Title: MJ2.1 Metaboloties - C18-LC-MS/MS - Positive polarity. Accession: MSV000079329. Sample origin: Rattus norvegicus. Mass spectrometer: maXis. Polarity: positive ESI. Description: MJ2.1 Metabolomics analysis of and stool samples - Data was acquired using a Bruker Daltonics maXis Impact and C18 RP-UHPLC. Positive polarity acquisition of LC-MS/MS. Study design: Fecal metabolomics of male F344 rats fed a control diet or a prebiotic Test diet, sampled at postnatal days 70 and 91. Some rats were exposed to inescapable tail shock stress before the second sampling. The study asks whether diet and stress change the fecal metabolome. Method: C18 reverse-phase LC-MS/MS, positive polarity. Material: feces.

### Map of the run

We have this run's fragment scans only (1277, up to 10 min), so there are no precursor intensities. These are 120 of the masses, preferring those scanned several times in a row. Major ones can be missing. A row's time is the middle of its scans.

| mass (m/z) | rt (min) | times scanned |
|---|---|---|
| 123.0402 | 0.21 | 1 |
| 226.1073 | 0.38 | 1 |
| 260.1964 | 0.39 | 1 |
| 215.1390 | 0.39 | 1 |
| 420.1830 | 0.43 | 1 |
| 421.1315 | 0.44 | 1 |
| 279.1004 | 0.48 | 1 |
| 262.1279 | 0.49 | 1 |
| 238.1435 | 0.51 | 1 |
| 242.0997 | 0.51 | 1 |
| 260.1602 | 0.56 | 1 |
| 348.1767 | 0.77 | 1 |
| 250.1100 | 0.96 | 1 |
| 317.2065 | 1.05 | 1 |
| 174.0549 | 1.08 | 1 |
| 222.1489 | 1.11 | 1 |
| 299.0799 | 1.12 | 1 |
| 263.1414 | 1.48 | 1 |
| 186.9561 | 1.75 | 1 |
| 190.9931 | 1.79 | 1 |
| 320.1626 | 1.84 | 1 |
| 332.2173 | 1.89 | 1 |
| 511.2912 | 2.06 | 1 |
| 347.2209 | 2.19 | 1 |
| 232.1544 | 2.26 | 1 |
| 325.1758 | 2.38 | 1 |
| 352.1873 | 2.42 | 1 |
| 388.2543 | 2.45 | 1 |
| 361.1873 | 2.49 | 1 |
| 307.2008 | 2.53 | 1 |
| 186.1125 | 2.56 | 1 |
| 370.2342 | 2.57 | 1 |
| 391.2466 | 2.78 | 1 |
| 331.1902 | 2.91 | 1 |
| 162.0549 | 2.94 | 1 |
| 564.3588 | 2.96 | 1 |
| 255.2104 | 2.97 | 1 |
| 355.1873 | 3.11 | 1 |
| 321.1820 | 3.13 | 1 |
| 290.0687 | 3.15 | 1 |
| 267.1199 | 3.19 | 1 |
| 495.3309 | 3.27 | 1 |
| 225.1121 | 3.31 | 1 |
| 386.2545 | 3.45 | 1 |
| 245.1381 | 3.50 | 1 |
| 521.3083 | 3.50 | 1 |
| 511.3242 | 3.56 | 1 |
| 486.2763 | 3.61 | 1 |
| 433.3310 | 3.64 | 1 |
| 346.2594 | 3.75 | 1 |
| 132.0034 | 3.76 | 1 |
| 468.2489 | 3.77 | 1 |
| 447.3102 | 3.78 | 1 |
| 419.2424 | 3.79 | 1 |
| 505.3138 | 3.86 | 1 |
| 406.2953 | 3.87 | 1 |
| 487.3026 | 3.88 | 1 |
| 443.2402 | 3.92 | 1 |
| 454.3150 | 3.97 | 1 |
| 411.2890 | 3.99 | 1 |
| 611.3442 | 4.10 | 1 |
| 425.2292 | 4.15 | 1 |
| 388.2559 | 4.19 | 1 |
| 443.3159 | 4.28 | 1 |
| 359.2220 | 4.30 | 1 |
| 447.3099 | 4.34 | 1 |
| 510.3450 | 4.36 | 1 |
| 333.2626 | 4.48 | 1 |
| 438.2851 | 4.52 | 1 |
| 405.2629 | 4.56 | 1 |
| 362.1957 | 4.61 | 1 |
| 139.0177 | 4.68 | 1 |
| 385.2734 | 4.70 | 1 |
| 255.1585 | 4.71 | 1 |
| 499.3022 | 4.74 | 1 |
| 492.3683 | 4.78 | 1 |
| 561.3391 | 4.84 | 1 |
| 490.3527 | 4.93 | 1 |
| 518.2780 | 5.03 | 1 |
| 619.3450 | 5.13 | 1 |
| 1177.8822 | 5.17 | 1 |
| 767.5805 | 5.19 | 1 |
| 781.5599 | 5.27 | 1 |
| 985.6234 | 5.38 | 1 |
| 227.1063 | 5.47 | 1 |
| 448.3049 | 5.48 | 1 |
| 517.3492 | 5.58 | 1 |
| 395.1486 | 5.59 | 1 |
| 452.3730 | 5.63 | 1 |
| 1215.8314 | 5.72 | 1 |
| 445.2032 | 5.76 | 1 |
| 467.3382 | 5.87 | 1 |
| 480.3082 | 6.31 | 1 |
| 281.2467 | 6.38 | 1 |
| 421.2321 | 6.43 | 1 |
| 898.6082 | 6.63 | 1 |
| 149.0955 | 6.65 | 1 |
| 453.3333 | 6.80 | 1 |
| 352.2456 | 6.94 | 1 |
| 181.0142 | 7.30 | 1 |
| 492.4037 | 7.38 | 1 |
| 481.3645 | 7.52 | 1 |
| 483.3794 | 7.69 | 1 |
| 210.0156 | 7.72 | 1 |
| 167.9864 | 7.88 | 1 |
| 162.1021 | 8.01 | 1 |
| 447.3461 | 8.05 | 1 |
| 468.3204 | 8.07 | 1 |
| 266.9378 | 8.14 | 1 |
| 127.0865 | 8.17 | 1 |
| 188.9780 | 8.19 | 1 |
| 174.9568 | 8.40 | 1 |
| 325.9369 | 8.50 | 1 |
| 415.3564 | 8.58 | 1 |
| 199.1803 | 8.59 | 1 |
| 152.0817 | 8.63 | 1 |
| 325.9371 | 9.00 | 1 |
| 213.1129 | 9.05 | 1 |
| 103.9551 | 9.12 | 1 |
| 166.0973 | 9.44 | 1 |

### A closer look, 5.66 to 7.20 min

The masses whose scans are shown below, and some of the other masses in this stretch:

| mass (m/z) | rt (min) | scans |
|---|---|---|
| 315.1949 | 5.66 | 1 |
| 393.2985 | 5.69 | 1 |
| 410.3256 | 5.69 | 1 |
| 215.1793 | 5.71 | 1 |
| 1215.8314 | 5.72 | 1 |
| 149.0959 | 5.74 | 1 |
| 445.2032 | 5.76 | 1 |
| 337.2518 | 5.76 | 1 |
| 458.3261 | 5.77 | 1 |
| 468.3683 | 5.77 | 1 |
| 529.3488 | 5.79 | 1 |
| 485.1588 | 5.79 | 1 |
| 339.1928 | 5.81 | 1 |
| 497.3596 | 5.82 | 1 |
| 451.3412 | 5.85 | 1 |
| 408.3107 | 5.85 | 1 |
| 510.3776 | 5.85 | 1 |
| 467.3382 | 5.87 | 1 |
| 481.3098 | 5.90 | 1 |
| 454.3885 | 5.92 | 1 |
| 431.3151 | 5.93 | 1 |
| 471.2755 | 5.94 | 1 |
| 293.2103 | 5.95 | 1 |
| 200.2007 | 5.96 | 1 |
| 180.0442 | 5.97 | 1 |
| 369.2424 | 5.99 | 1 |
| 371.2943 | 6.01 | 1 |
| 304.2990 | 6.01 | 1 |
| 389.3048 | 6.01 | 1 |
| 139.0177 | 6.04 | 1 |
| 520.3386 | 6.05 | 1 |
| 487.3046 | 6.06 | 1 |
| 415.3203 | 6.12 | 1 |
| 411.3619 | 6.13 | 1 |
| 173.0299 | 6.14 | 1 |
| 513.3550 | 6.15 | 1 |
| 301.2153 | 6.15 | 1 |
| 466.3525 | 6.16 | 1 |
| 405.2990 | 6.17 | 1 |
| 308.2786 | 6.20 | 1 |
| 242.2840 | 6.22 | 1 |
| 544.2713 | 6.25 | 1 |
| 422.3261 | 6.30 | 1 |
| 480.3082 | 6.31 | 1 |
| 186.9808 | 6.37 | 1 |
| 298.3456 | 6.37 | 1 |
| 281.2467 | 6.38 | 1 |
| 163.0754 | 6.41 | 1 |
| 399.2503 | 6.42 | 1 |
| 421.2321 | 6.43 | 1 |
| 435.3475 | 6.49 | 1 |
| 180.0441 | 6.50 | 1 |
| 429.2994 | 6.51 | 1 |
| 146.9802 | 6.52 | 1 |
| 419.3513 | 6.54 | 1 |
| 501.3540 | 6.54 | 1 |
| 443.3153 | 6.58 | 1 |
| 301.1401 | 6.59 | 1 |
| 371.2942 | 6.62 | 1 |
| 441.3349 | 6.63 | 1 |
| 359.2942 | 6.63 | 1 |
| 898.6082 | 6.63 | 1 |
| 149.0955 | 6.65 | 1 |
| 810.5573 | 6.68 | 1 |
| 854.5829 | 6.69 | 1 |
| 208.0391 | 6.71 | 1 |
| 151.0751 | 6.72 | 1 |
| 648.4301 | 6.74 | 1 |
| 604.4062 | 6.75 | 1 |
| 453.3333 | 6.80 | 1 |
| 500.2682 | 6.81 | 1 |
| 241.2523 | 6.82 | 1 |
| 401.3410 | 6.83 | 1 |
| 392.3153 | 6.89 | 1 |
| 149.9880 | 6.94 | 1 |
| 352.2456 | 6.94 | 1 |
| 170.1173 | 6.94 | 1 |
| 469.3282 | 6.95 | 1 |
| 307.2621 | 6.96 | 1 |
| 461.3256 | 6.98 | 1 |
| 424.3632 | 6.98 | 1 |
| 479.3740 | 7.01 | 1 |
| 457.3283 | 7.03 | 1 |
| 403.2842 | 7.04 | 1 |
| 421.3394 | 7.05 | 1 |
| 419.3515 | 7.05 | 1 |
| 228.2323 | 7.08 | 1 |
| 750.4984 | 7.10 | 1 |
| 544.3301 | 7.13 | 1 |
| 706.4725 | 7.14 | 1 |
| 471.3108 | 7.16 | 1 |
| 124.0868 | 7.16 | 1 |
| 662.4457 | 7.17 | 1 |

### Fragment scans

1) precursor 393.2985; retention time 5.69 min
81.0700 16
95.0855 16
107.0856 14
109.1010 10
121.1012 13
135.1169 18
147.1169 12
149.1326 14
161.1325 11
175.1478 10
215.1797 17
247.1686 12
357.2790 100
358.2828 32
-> ChenoDeoxyCholic acid, C24H40O4, [M+H]+, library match (level 2). SMILES CC(CCC(=O)O)C1CCC2C3C(O)CC4CC(O)CCC4(C)C3CCC12C Alternative with the same formula: Deoxycholic acid (CC(CCC(=O)O)C1CCC2C3CCC4CC(O)CCC4(C)C3CC(O)C12C).
Peaks:
81.0700 = C6H9+
95.0855 = C7H11+
107.0856 = C8H11+
109.1010 = C8H13+
121.1012 = C9H13+
135.1169 = C10H15+
147.1169 = C11H15+
149.1326 = C11H17+
161.1325 = C12H17+
175.1478 = C13H19+
215.1797 = C16H23+ loss of C8H18O4
247.1686 = C16H23O2+ loss of C8H18O2
357.2790 = C24H37O2+ loss of 2 H2O

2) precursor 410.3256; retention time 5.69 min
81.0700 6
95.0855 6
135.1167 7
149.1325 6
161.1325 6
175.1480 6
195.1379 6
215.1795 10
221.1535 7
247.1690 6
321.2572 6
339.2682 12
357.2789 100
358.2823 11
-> Comes out with scan 1, and together they fit one molecule, C24H40O4, as [M+H]+ there and [M+NH4]+ here. [M+NH4]+ of C24H40O4: ChenoDeoxyCholic acid, CC(CCC(=O)O)C1CCC2C3C(O)CC4CC(O)CCC4(C)C3CCC12C, or an isomer much like it. (p = 0.91). Likely class: Steroids and steroid derivatives.
Peaks:
81.0700 = C6H9+
95.0855 = C7H11+
135.1167 = C10H15+
149.1325 = C11H17+
161.1325 = C12H17+
175.1480 = C13H19+
195.1379 = C12H19O2+
215.1795 = C16H23+
221.1535 = C14H21O2+ loss of C10H23NO2
321.2572 = C24H33+
339.2682 = C24H35O+
357.2789 = C24H37O2+ loss of 2 H2O + NH3

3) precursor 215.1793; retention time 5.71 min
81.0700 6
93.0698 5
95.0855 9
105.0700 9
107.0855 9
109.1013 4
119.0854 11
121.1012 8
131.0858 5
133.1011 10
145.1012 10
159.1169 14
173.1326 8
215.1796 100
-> Ion formula C16H23+; adduct and structure open. (p = 1.00).
Peaks:
81.0700 = C6H9+ loss of C10H14
93.0698 = C7H9+ loss of C9H14
95.0855 = C7H11+ loss of C9H12
105.0700 = C8H9+ loss of C8H14
107.0855 = C8H11+ loss of C8H12
109.1013 = C8H13+ loss of C8H10
119.0854 = C9H11+ loss of C7H12
121.1012 = C9H13+ loss of C7H10
131.0858 = C10H11+ loss of C6H12
133.1011 = C10H13+ loss of C6H10
145.1012 = C11H13+ loss of C5H10
159.1169 = C12H15+ loss of C4H8
173.1326 = C13H17+ loss of C3H6
215.1796 = C16H23+ (precursor)

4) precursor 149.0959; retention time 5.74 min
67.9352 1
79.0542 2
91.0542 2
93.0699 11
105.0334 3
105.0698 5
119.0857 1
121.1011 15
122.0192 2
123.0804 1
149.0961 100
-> Ion formula C10H13O+; adduct and structure open. (p = 1.00).
Peaks:
79.0542 = C6H7+ loss of C4H6O
91.0542 = C7H7+ loss of C3H6O
93.0699 = C7H9+ loss of C3H4O
105.0334 = C7H5O+ loss of C3H8
105.0698 = C8H9+ loss of C2H4O
119.0857 = C9H11+ loss of CH2O
121.1011 = C9H13+ loss of CO
123.0804 = C8H11O+ loss of C2H2
149.0961 = C10H13O+ (precursor)

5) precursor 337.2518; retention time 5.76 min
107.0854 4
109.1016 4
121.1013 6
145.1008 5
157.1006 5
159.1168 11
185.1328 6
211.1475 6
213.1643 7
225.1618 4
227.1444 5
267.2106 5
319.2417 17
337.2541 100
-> Best ion formula, uncertain: C24H33O+. (p = 0.74).
Peaks:
107.0854 = C8H11+
109.1016 = C8H13+
121.1013 = C9H13+
145.1008 = C11H13+ loss of C13H20O
157.1006 = C12H13+ loss of C12H20O
159.1168 = C12H15+ loss of C12H18O
185.1328 = C14H17+ loss of C10H16O
211.1475 = C16H19+ loss of C8H14O
213.1643 = C16H21+ loss of C8H12O
267.2106 = C20H27+ loss of C4H6O
319.2417 = C24H31+ loss of H2O
337.2541 = C24H33O+ (precursor)

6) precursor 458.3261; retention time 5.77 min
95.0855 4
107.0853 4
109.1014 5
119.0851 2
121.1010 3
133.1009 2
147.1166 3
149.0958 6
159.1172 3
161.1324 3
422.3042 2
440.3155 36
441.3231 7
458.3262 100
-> Ion formula C28H44NO4+; adduct and structure open. (p = 0.99).
Peaks:
95.0855 = C7H11+
107.0853 = C8H11+
109.1014 = C8H13+
119.0851 = C9H11+
121.1010 = C9H13+
133.1009 = C10H13+
147.1166 = C11H15+
149.0958 = C10H13O+
159.1172 = C12H15+
161.1324 = C12H17+
422.3042 = C28H40NO2+ loss of 2 H2O
440.3155 = C28H42NO3+ loss of H2O
441.3231 = C28H43NO3+•
458.3262 = C28H44NO4+ (precursor)

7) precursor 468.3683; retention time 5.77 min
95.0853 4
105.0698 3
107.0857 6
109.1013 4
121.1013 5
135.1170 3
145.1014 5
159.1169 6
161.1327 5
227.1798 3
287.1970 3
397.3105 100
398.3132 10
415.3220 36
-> Neutral formula C27H46O5 ([M+NH4]+); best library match trihydroxycholestanoic acid, SMILES CC(CCCC(C)C1CCC2C3C(O)CC4CC(O)CCC4(C)C3CC(O)C12C)C(=O)O. Belongs to Lipids and lipid-like molecules > Steroids and steroid derivatives.
Peaks:
95.0853 = C7H11+
105.0698 = C8H9+
107.0857 = C8H11+
109.1013 = C8H13+
121.1013 = C9H13+
135.1170 = C10H15+
145.1014 = C11H13+
159.1169 = C12H15+
161.1327 = C12H17+
227.1798 = C17H23+
397.3105 = C27H41O2+
415.3220 = C27H43O3+ loss of 2 H2O + NH3

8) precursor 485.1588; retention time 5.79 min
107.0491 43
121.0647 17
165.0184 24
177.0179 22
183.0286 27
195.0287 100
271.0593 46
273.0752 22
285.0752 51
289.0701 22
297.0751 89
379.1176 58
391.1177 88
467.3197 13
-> Likely formula C29H24O7 ([M+H]+, ion C29H25O7+). (p = 1.00). Likely class: Diarylheptanoids.
Peaks:
107.0491 = C7H7O+
121.0647 = C8H9O+
165.0184 = C8H5O4+
177.0179 = C9H5O4+
183.0286 = C8H7O5+
195.0287 = C9H7O5+
271.0593 = C15H11O5+
273.0752 = C15H13O5+
285.0752 = C16H13O5+
289.0701 = C15H13O6+ loss of C14H12O
297.0751 = C17H13O5+ loss of C12H12O2
379.1176 = C22H19O6+ loss of C7H6O
391.1177 = C23H19O6+ loss of C6H6O

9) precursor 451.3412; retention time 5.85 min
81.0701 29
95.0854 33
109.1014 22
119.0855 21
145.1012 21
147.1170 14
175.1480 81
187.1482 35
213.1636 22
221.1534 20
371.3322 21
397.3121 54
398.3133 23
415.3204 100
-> Elutes with scan 7, and together they fit one molecule, C27H46O5, as [M+NH4]+ there and [M+H]+ here. So this ion is probably C27H47O5+.
Peaks:
81.0701 = C6H9+
95.0854 = C7H11+
109.1014 = C8H13+
119.0855 = C9H11+
145.1012 = C11H13+
147.1170 = C11H15+
175.1480 = C13H19+
187.1482 = C14H19+
213.1636 = C16H21+
221.1534 = C14H21O2+
371.3322 = C26H43O+ loss of CH4O4
415.3204 = C27H43O3+ loss of 2 H2O

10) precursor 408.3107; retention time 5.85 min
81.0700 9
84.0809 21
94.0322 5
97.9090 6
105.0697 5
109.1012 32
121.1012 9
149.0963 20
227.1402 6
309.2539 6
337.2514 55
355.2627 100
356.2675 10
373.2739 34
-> Ion formula C24H42NO4+; adduct and structure open. (p = 1.00). Likely class: Steroids and steroid derivatives.
Peaks:
81.0700 = C6H9+
105.0697 = C8H9+
109.1012 = C8H13+
121.1012 = C9H13+
149.0963 = C10H13O+
337.2514 = C24H33O+
355.2627 = C24H35O2+ loss of 2 H2O + NH3
373.2739 = C24H37O3+ loss of H2O + NH3

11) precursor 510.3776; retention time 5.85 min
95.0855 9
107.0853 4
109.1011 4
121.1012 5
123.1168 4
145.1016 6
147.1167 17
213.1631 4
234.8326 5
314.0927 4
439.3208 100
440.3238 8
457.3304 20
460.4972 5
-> Likely formula C29H48O6 ([M+NH4]+, ion C29H52NO6+). (p = 0.99). Likely class: Steroids and steroid derivatives.
Peaks:
95.0855 = C7H11+
109.1011 = C8H13+
121.1012 = C9H13+
145.1016 = C11H13+
147.1167 = C11H15+
213.1631 = C16H21+
439.3208 = C29H43O3+
457.3304 = C29H45O4+ loss of 2 H2O + NH3

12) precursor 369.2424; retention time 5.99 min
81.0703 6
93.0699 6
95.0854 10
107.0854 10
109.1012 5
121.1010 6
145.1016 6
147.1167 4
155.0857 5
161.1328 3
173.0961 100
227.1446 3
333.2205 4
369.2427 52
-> Best ion formula, uncertain: C24H33O3+. (p = 0.60).
Peaks:
81.0703 = C6H9+
93.0699 = C7H9+
95.0854 = C7H11+
107.0854 = C8H11+
109.1012 = C8H13+
121.1010 = C9H13+
145.1016 = C11H13+
155.0857 = C12H11+
173.0961 = C12H13O+ loss of C12H20O2
369.2427 = C24H33O3+ (precursor)

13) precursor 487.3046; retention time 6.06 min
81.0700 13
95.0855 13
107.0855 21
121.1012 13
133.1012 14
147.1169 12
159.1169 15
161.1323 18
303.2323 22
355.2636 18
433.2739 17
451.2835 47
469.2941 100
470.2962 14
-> Ion formula C29H43O6+; adduct and structure open. (p = 0.98).
Peaks:
81.0700 = C6H9+
95.0855 = C7H11+
107.0855 = C8H11+
121.1012 = C9H13+
133.1012 = C10H13+
147.1169 = C11H15+
159.1169 = C12H15+
161.1323 = C12H17+
303.2323 = C20H31O2+ loss of C9H12O4
355.2636 = C24H35O2+ loss of C5H8O4
433.2739 = C29H37O3+ loss of 3 H2O
451.2835 = C29H39O4+ loss of 2 H2O
469.2941 = C29H41O5+ loss of H2O

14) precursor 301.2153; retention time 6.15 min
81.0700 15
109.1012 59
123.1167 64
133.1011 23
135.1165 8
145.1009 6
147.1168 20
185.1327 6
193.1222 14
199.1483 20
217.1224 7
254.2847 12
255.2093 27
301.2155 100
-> Ion formula C20H29O2+; adduct and structure open. (p = 1.00). Likely class: Prenol lipids.
Peaks:
81.0700 = C6H9+
109.1012 = C8H13+ loss of C12H16O2
123.1167 = C9H15+ loss of C11H14O2
133.1011 = C10H13+ loss of C10H16O2
135.1165 = C10H15+ loss of C10H14O2
145.1009 = C11H13+ loss of C9H16O2
147.1168 = C11H15+ loss of C9H14O2
185.1327 = C14H17+ loss of C6H12O2
193.1222 = C12H17O2+ loss of C8H12
199.1483 = C15H19+ loss of C5H10O2
217.1224 = C14H17O2+ loss of C6H12
301.2155 = C20H29O2+ (precursor)

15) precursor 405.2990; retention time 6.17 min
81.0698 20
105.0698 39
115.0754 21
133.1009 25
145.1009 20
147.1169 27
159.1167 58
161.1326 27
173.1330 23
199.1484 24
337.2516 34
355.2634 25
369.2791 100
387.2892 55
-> Level 3: C25H40O4 | [M+H]+ | C1CC(O)CC2C(=O)CC3C(CCC4(C)C(C(C)CCC(=O)OC)CCC34)C12C or isomer.
Peaks:
81.0698 = C6H9+
105.0698 = C8H9+
115.0754 = C6H11O2+
133.1009 = C10H13+
145.1009 = C11H13+
147.1169 = C11H15+
159.1167 = C12H15+
161.1326 = C12H17+
173.1330 = C13H17+
199.1484 = C15H19+
355.2634 = C24H35O2+
369.2791 = C25H37O2+ loss of 2 H2O
387.2892 = C25H39O3+ loss of H2O

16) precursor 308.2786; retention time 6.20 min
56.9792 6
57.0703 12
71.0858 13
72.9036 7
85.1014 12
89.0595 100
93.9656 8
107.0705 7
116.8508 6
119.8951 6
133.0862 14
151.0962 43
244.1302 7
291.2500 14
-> Likely formula C16H34O4 ([M+NH4]+, ion C16H38NO4+). (p = 0.95). Likely class: Organooxygen compounds.
Peaks:
57.0703 = C4H9+
71.0858 = C5H11+
85.1014 = C6H13+
107.0705 = C4H11O3+
151.0962 = C6H15O4+ loss of C10H23N
Ranked candidates for C16H34O4 [M+NH4]+:
2-[2-(2-decoxyethoxy)ethoxy]ethanol, CCCCCCCCCCOCCOCCOCCO (49%)
2-[2-[2-(8-methylnonoxy)ethoxy]ethoxy]ethanol, CC(C)CCCCCCCOCCOCCOCCO (14%)
2-[2-[2-(3-methylnonoxy)ethoxy]ethoxy]ethanol, CCCCCCC(C)CCOCCOCCOCCO (6%)
2-[2-[2-(7-methylnonoxy)ethoxy]ethoxy]ethanol, CCC(C)CCCCCCOCCOCCOCCO (4%)
something else (27%)

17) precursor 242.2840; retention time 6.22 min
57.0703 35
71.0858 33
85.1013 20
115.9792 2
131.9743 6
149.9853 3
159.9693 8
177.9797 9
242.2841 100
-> Ion formula C16H36N+; adduct and structure open. (p = 1.00). Likely class: Organonitrogen compounds.
Peaks:
57.0703 = C4H9+ loss of C12H27N
71.0858 = C5H11+ loss of C11H25N
85.1013 = C6H13+ loss of C10H23N
242.2841 = C16H36N+ (precursor)

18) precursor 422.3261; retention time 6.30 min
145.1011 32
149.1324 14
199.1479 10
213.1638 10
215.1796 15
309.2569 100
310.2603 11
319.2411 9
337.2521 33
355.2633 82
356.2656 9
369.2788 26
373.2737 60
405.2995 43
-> Ion formula C25H44NO4+; adduct and structure open. (p = 1.00).
Peaks:
145.1011 = C11H13+
149.1324 = C11H17+
199.1479 = C15H19+
213.1638 = C16H21+
215.1796 = C16H23+
309.2569 = C23H33+
319.2411 = C24H31+
337.2521 = C24H33O+
355.2633 = C24H35O2+
369.2788 = C25H37O2+ loss of 2 H2O + NH3
373.2737 = C24H37O3+
405.2995 = C25H41O4+ loss of NH3

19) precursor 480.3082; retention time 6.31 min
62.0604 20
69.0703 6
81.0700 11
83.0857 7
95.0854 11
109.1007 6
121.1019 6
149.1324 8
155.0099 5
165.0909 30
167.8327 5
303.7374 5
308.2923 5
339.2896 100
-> Level 3: LPE 18:1 | C23H46NO7P | [M+H]+.
Peaks:
62.0604 = C2H8NO+
69.0703 = C5H9+
81.0700 = C6H9+
83.0857 = C6H11+
95.0854 = C7H11+
109.1007 = C8H13+
121.1019 = C9H13+
149.1324 = C11H17+
155.0099 = C3H8O5P+
165.0909 = C10H13O2+
339.2896 = C21H39O3+ loss of C2H8NO4P

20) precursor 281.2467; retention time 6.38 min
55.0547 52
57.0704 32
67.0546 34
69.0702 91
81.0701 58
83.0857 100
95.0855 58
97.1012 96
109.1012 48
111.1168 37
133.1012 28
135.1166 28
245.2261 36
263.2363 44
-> Ion formula C18H33O2+; adduct and structure open. (p = 1.00). Likely class: Fatty Acyls.
Peaks:
55.0547 = C4H7+
57.0704 = C4H9+
67.0546 = C5H7+
69.0702 = C5H9+
81.0701 = C6H9+
83.0857 = C6H11+ loss of C12H22O2
95.0855 = C7H11+ loss of C11H22O2
97.1012 = C7H13+ loss of C11H20O2
109.1012 = C8H13+ loss of C10H20O2
111.1168 = C8H15+ loss of C10H18O2
133.1012 = C10H13+
135.1166 = C10H15+ loss of C8H18O2
245.2261 = C18H29+ loss of 2 H2O
263.2363 = C18H31O+ loss of H2O

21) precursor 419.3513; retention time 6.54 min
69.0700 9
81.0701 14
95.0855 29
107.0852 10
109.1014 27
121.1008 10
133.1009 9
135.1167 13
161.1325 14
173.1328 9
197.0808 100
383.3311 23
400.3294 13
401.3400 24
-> Likely formula C27H46O3 ([M+H]+, ion C27H47O3+). (p = 0.75).
Peaks:
69.0700 = C5H9+
81.0701 = C6H9+
95.0855 = C7H11+
107.0852 = C8H11+
109.1014 = C8H13+
121.1008 = C9H13+
133.1009 = C10H13+
135.1167 = C10H15+
161.1325 = C12H17+
173.1328 = C13H17+
383.3311 = C27H43O+ loss of 2 H2O
401.3400 = C27H45O2+ loss of H2O
Ranked candidates for C27H46O3 [M+H]+:
cholest-5-ene-3beta,7alpha,26-triol, CC(CO)CCCC(C)C1CCC2C3C(O)C=C4CC(O)CCC4(C)C3CCC12C (23%)
24S,25-dihydroxycholesterol, CC(CCC(O)C(C)(C)O)C1CCC2C3CC=C4CC(O)CCC4(C)C3CCC12C (13%)
20,22-dihydroxycholesterol, CC(C)CCC(O)C(C)(O)C1CCC2C3CC=C4CC(O)CCC4(C)C3CCC21C (11%)
CC(CCCC(C)(C)O)C1CCC2C(=CC=C3CC(O)C(C)C(O)C3)CCCC21C (4%)
Secosterol-B, CC(C)CCCC(C)C1CCC2C3C(CCC12C)C1(C)CCC(O)CC1(O)C3C=O (3%)
something else (46%)

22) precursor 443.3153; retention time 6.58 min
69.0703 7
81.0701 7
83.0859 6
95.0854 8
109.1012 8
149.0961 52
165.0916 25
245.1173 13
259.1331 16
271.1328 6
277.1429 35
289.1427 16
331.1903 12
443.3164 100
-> Ion formula C28H43O4+; adduct and structure open. (p = 0.95).
Peaks:
69.0703 = C5H9+
81.0701 = C6H9+
83.0859 = C6H11+
95.0854 = C7H11+
109.1012 = C8H13+
149.0961 = C10H13O+
165.0916 = C10H13O2+
245.1173 = C15H17O3+ loss of C13H26O
259.1331 = C16H19O3+ loss of C12H24O
271.1328 = C17H19O3+ loss of C11H24O
277.1429 = C16H21O4+ loss of C12H22
289.1427 = C17H21O4+ loss of C11H22
331.1903 = C20H27O4+ loss of C8H16
443.3164 = C28H43O4+ (precursor)

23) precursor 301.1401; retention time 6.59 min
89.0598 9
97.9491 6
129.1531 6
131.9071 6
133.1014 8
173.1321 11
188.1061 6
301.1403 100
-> [M+Na]+ of C16H22O4; a weak lead is Dibutyl phthalate, CCCCOC(=O)c1ccccc1C(=O)OCCCC or something close to it. (p = 0.58). Likely class: Benzene and substituted derivatives. This ion alone may not settle the call.
Peaks:
133.1014 = C10H13+ loss of C6H9NaO4
173.1321 = C13H17+ loss of C3H5NaO4
301.1403 = C16H22NaO4+ (precursor)

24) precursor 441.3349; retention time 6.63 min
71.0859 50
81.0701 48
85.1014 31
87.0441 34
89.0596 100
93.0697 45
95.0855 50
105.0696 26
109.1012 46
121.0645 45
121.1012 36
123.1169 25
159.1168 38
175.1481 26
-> Best ion formula, uncertain: C27H46NaO3+. This ion alone may not settle the call. (p = 0.77).
Peaks:
71.0859 = C5H11+
81.0701 = C6H9+
85.1014 = C6H13+
87.0441 = C4H7O2+
93.0697 = C7H9+
95.0855 = C7H11+
105.0696 = C8H9+
109.1012 = C8H13+
121.0645 = C8H9O+
121.1012 = C9H13+
123.1169 = C9H15+
159.1168 = C12H15+
175.1481 = C13H19+

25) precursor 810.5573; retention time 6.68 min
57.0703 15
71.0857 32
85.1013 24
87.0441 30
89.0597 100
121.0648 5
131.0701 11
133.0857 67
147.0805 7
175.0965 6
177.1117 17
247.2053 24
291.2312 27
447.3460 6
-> Likely formula C41H76O14 ([M+NH4]+, ion C41H80NO14+). (p = 0.93). Likely class: Phenol ethers.
Peaks:
57.0703 = C4H9+
71.0857 = C5H11+
85.1013 = C6H13+
87.0441 = C4H7O2+
89.0597 = C4H9O2+
121.0648 = C8H9O+
131.0701 = C6H11O3+
133.0857 = C6H13O3+
147.0805 = C10H11O+
175.0965 = C8H15O4+
177.1117 = C8H17O4+
247.2053 = C17H27O+
291.2312 = C19H31O2+
Ranked candidates for C41H76O14 [M+NH4]+:
CCCCCCCCCc1ccc(OCCOCCOCCOCCOCCOCCOCCOCCOCCOCCOCCOCCOCCO)cc1 (46%)
CCCCCCC(C)(C)c1ccc(OCCOCCOCCOCCOCCOCCOCCOCCOCCOCCOCCOCCOCCO)cc1 (7%)
CCC(C)CCC(CC)c1ccc(OCCOCCOCCOCCOCCOCCOCCOCCOCCOCCOCCOCCOCCO)cc1 (5%)
CCCCCC(C)(CC)c1ccc(OCCOCCOCCOCCOCCOCCOCCOCCOCCOCCOCCOCCOCCO)cc1 (4%)
something else (38%)

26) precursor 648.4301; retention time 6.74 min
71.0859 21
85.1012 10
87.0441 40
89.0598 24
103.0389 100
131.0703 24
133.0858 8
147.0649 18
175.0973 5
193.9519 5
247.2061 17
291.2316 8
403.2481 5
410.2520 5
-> Likely formula C33H58O11 ([M+NH4]+, ion C33H62NO11+). (p = 0.96).
Peaks:
71.0859 = C5H11+
85.1012 = C6H13+
87.0441 = C4H7O2+
89.0598 = C4H9O2+
103.0389 = C4H7O3+
131.0703 = C6H11O3+
133.0858 = C6H13O3+
147.0649 = C6H11O4+
175.0973 = C8H15O4+
247.2061 = C17H27O+
291.2316 = C19H31O2+
Ranked candidates for C33H58O11 [M+NH4]+:
CCCCCCCCCc1ccc(OCCOCCOCCOCCOCCOCCOCCOCCOCC(=O)O)cc1 (in silico) (11%)
CCC(C)CCC(CC)c1ccc(OCCOCCOCCOCCOCCOCCOCCOCCOCC(=O)O)cc1 (5%)
something else (84%)

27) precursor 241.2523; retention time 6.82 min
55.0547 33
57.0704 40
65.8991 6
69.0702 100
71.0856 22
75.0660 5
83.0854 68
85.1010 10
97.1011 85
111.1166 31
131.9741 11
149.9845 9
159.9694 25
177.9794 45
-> Ion formula C16H33O+; adduct and structure open. (p = 1.00).
Peaks:
55.0547 = C4H7+ loss of C12H26O
57.0704 = C4H9+ loss of C12H24O
69.0702 = C5H9+ loss of C11H24O
71.0856 = C5H11+ loss of C11H22O
83.0854 = C6H11+ loss of C10H22O
85.1010 = C6H13+ loss of C10H20O
97.1011 = C7H13+ loss of C9H20O
111.1166 = C8H15+ loss of C8H18O

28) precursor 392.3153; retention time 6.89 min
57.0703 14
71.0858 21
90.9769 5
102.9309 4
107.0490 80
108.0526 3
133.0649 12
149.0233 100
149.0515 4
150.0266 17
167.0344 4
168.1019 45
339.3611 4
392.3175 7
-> By mass alone: 107.0490 C7H7O+, 71.0858 C5H11+, 57.0703 C4H9+. No confident formula. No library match.

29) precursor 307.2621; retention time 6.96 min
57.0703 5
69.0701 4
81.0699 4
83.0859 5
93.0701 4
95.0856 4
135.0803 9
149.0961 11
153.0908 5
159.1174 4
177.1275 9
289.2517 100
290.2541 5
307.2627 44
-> Likely formula C20H34O2 ([M+H]+, ion C20H35O2+). (p = 0.85).
Peaks:
57.0703 = C4H9+
69.0701 = C5H9+
83.0859 = C6H11+
95.0856 = C7H11+
135.0803 = C9H11O+ loss of C11H24O
149.0961 = C10H13O+ loss of C10H22O
153.0908 = C9H13O2+ loss of C11H22
159.1174 = C12H15+
177.1275 = C12H17O+ loss of C8H18O
289.2517 = C20H33O+ loss of H2O
307.2627 = C20H35O2+ (precursor)

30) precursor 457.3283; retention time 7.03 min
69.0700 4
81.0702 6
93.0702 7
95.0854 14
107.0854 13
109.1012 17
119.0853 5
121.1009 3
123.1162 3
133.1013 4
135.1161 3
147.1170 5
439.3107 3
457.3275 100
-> By mass alone: 147.1170 C11H15+, 135.1161 C10H15+, 133.1013 C10H13+, 123.1162 C9H15+, 121.1009 C9H13+, 119.0853 C9H11+, 109.1012 C8H13+, 107.0854 C8H11+, 95.0854 C7H11+, 93.0702 C7H9+, 81.0702 C6H9+, 69.0700 C5H9+. Formula candidates: C27H46NaO4+ 0.10. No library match.

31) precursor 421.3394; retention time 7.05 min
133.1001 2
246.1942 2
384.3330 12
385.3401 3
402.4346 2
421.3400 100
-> Likely formula C23H46N2O3 ([M+Na]+, ion C23H46N2NaO3+). This ion alone may not settle the call. (p = 0.87)

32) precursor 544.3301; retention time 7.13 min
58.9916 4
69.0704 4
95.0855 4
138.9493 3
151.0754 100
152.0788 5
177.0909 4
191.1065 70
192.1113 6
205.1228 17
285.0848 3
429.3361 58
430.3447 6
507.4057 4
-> Likely formula C28H46O7S ([M+NH4]+, ion C28H50NO7S+). (p = 0.98). Likely class: Prenol lipids.
Peaks:
151.0754 = C9H11O2+
177.0909 = C11H13O2+
191.1065 = C12H15O2+
205.1228 = C13H17O2+
Ranked candidates for C28H46O7S [M+NH4]+:
Cc1c(OS(=O)(=O)O)cc2c(c1C)OC(C)(CCCC(C)CCCC(C)CCCC(C)C(=O)O)CC2 (in silico) (20%)
Cc1c(OS(=O)(=O)O)cc2c(c1C)OC(C)(CCCCC(C)CCC(C)CCCC(C)C(=O)O)CC2 (3%)
something else (77%)

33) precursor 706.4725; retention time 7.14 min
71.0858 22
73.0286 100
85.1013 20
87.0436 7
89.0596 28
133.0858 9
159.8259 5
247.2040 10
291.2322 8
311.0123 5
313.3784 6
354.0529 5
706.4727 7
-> Likely formula C36H64O12 ([M+NH4]+, ion C36H68NO12+). (p = 0.91).
Peaks:
71.0858 = C5H11+
73.0286 = C3H5O2+
85.1013 = C6H13+
87.0436 = C4H7O2+
89.0596 = C4H9O2+
133.0858 = C6H13O3+
291.2322 = C19H31O2+
706.4727 = C36H68NO12+ (precursor)
Ranked candidates for C36H64O12 [M+NH4]+:
CCCCCCCCCc1ccc(OCCOCCOCCOCCOCCOCCOCCOCCOCCOCCOC=O)cc1 (in silico) (15%)
CCCCCCCCCc1ccc(OCCOCCOCCOCCOCCOCCOCCOCCOCCOCC(=O)OC)cc1 (8%)
CCCCCCCCCc1ccc(OCCOCCOCCOCCOCCOCCOCCOCCOCCOCCC(=O)O)cc1 (7%)
something else (70%)

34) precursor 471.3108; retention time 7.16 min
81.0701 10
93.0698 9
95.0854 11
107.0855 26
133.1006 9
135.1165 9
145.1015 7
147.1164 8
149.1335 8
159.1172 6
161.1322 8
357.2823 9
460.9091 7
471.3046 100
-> By mass alone: 161.1322 C12H17+, 159.1172 C12H15+, 147.1164 C11H15+, 145.1015 C11H13+, 135.1165 C10H15+, 133.1006 C10H13+, 107.0855 C8H11+, 95.0854 C7H11+, 93.0698 C7H9+, 81.0701 C6H9+. No confident formula. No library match.

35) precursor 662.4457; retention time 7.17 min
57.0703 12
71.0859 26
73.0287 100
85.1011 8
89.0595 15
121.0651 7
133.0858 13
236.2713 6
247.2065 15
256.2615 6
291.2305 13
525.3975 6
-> Likely formula C34H60O11 ([M+NH4]+, ion C34H64NO11+). (p = 0.91). Likely class: Benzene and substituted derivatives.
Peaks:
57.0703 = C4H9+
71.0859 = C5H11+
73.0287 = C3H5O2+
85.1011 = C6H13+
89.0595 = C4H9O2+
121.0651 = C8H9O+
133.0858 = C6H13O3+
247.2065 = C17H27O+
291.2305 = C19H31O2+
525.3975 = C27H57O9+ loss of C7H7NO2
Ranked candidates for C34H60O11 [M+NH4]+:
CCCCCCCCCc1ccc(OCCOCCOCCOCCOCCOCCOCCOCCOCCOC=O)cc1 (in silico) (14%)
CCCCCCCCCc1ccc(OCCOCCOCCOCCOCCOCCOCCOCCOCCC(=O)O)cc1 (13%)
CCCCCCCCCc1ccc(OCCOCCOCCOCCOCCOCCOCCOCCOCC(=O)OC)cc1 (5%)
something else (68%)

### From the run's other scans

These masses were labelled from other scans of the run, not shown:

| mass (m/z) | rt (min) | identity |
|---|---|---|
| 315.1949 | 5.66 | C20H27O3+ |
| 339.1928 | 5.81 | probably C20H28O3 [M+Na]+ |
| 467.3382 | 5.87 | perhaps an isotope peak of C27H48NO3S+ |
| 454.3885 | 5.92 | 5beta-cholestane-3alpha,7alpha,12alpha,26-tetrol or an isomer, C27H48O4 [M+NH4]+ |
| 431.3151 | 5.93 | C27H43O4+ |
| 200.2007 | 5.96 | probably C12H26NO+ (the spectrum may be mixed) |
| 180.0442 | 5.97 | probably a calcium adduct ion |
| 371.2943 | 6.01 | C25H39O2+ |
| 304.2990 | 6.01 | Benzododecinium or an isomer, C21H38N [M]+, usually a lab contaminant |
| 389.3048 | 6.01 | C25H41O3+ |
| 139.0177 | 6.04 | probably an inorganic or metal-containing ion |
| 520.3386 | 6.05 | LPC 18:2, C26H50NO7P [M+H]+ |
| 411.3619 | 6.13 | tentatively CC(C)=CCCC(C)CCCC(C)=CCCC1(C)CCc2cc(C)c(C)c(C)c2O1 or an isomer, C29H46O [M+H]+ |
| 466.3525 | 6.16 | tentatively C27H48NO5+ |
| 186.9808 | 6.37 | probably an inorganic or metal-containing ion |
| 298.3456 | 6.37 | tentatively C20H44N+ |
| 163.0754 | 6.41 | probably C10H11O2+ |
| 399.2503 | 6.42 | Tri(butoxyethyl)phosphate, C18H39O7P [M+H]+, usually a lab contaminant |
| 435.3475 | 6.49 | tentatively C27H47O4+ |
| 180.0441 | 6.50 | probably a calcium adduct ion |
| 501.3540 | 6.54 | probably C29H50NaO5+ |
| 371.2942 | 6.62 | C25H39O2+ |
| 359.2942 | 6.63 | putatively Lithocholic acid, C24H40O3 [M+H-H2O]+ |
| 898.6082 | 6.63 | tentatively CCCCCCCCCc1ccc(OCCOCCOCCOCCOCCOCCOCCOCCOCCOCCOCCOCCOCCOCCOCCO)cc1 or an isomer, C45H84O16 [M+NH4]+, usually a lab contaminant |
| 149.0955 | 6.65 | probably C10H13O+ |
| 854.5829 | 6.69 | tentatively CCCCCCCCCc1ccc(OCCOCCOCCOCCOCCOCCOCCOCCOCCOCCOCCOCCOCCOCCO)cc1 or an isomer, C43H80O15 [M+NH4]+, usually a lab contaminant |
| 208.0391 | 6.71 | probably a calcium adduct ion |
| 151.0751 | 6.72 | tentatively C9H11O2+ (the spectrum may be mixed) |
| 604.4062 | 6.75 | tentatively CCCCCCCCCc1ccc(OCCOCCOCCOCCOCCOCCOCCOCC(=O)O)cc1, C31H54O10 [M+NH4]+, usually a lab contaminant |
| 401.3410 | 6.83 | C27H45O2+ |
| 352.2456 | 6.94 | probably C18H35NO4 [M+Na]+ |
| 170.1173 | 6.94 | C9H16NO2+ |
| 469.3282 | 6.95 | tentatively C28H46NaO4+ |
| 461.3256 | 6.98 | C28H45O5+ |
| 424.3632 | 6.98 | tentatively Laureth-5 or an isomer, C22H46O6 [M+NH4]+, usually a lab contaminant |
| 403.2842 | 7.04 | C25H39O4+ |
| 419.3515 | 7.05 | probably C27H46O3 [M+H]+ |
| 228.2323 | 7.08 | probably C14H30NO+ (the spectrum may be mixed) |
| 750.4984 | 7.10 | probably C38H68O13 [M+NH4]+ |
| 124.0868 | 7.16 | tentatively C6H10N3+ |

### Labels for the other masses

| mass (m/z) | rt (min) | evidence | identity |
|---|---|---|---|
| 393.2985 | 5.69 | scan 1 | putatively ChenoDeoxyCholic acid or an isomer, C24H40O4 [M+H]+ |
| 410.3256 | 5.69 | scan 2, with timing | probably [M+NH4]+ of the molecule that gives 393.2985 (putatively ChenoDeoxyCholic acid or an isomer) |
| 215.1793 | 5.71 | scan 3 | C16H23+ |
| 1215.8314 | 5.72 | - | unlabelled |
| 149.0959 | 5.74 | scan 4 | C10H13O+ |
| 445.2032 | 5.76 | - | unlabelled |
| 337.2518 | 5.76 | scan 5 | tentatively C24H33O+ |
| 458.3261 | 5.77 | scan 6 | C28H44NO4+ |
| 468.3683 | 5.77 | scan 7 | putatively trihydroxycholestanoic acid, C27H46O5 [M+NH4]+ |
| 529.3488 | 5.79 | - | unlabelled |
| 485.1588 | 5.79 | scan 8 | probably C29H24O7 [M+H]+ |
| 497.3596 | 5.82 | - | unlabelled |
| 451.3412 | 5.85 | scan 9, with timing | probably [M+H]+ of the molecule that gives 468.3683 (putatively trihydroxycholestanoic acid) |
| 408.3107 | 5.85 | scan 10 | C24H42NO4+ |
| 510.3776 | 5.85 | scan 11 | probably C29H48O6 [M+NH4]+ |
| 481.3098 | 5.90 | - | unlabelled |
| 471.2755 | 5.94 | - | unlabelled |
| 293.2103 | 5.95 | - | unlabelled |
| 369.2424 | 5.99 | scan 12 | tentatively C24H33O3+ |
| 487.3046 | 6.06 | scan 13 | C29H43O6+ |
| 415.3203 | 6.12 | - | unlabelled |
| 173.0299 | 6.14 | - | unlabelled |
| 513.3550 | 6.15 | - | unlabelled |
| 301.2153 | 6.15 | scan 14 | C20H29O2+ |
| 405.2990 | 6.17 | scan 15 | tentatively COC(=O)CCC(C)C1CCC2C3CC(=O)C4CC(O)CCC4(C)C3CCC12C or an isomer, C25H40O4 [M+H]+ |
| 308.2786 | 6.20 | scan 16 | probably C16H34O4 [M+NH4]+ |
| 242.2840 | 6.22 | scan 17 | C16H36N+ |
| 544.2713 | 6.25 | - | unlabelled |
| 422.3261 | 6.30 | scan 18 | C25H44NO4+ |
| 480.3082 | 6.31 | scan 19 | LPE 18:1, C23H46NO7P [M+H]+ |
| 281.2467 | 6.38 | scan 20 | C18H33O2+ |
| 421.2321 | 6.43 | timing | probably [M+Na]+ of the molecule that gives 399.2503 (Tri(butoxyethyl)phosphate), usually a lab contaminant |
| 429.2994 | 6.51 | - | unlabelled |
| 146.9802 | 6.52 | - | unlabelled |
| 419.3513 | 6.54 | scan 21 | probably C27H46O3 [M+H]+ |
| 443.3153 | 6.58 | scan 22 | C28H43O4+ |
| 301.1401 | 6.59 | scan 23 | tentatively Dibutyl phthalate or an isomer, C16H22O4 [M+Na]+, usually a lab contaminant |
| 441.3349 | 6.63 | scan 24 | tentatively C27H46NaO3+ |
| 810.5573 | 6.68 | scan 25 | probably C41H76O14 [M+NH4]+ |
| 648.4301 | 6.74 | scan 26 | probably C33H58O11 [M+NH4]+ |
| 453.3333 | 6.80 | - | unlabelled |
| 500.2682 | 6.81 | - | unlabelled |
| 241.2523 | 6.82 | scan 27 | C16H33O+ |
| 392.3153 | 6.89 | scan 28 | unlabelled |
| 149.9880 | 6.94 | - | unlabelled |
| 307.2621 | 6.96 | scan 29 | probably C20H34O2 [M+H]+ |
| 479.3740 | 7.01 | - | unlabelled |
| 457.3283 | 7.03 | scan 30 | unlabelled |
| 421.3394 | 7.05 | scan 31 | probably C23H46N2O3 [M+Na]+ |
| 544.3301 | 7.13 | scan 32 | probably C28H46O7S [M+NH4]+ |
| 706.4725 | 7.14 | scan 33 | probably C36H64O12 [M+NH4]+ |
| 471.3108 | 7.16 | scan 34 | unlabelled |
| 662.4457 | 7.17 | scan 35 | probably C34H60O11 [M+NH4]+ |

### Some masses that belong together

- At 5.69 min, 2 masses probably come from one molecule, putatively ChenoDeoxyCholic acid or an isomer (C24H40O4): 393.2985 [M+H]+ and 410.3256 [M+NH4]+.
- At 5.77 min, 2 masses probably come from one molecule, putatively trihydroxycholestanoic acid (C27H46O5): 468.3683 [M+NH4]+ and 451.3412 [M+H]+.
- At 6.42 min, 2 masses probably come from one molecule, Tri(butoxyethyl)phosphate (C18H39O7P), usually a lab contaminant: 399.2503 [M+H]+ and 421.2321 [M+Na]+.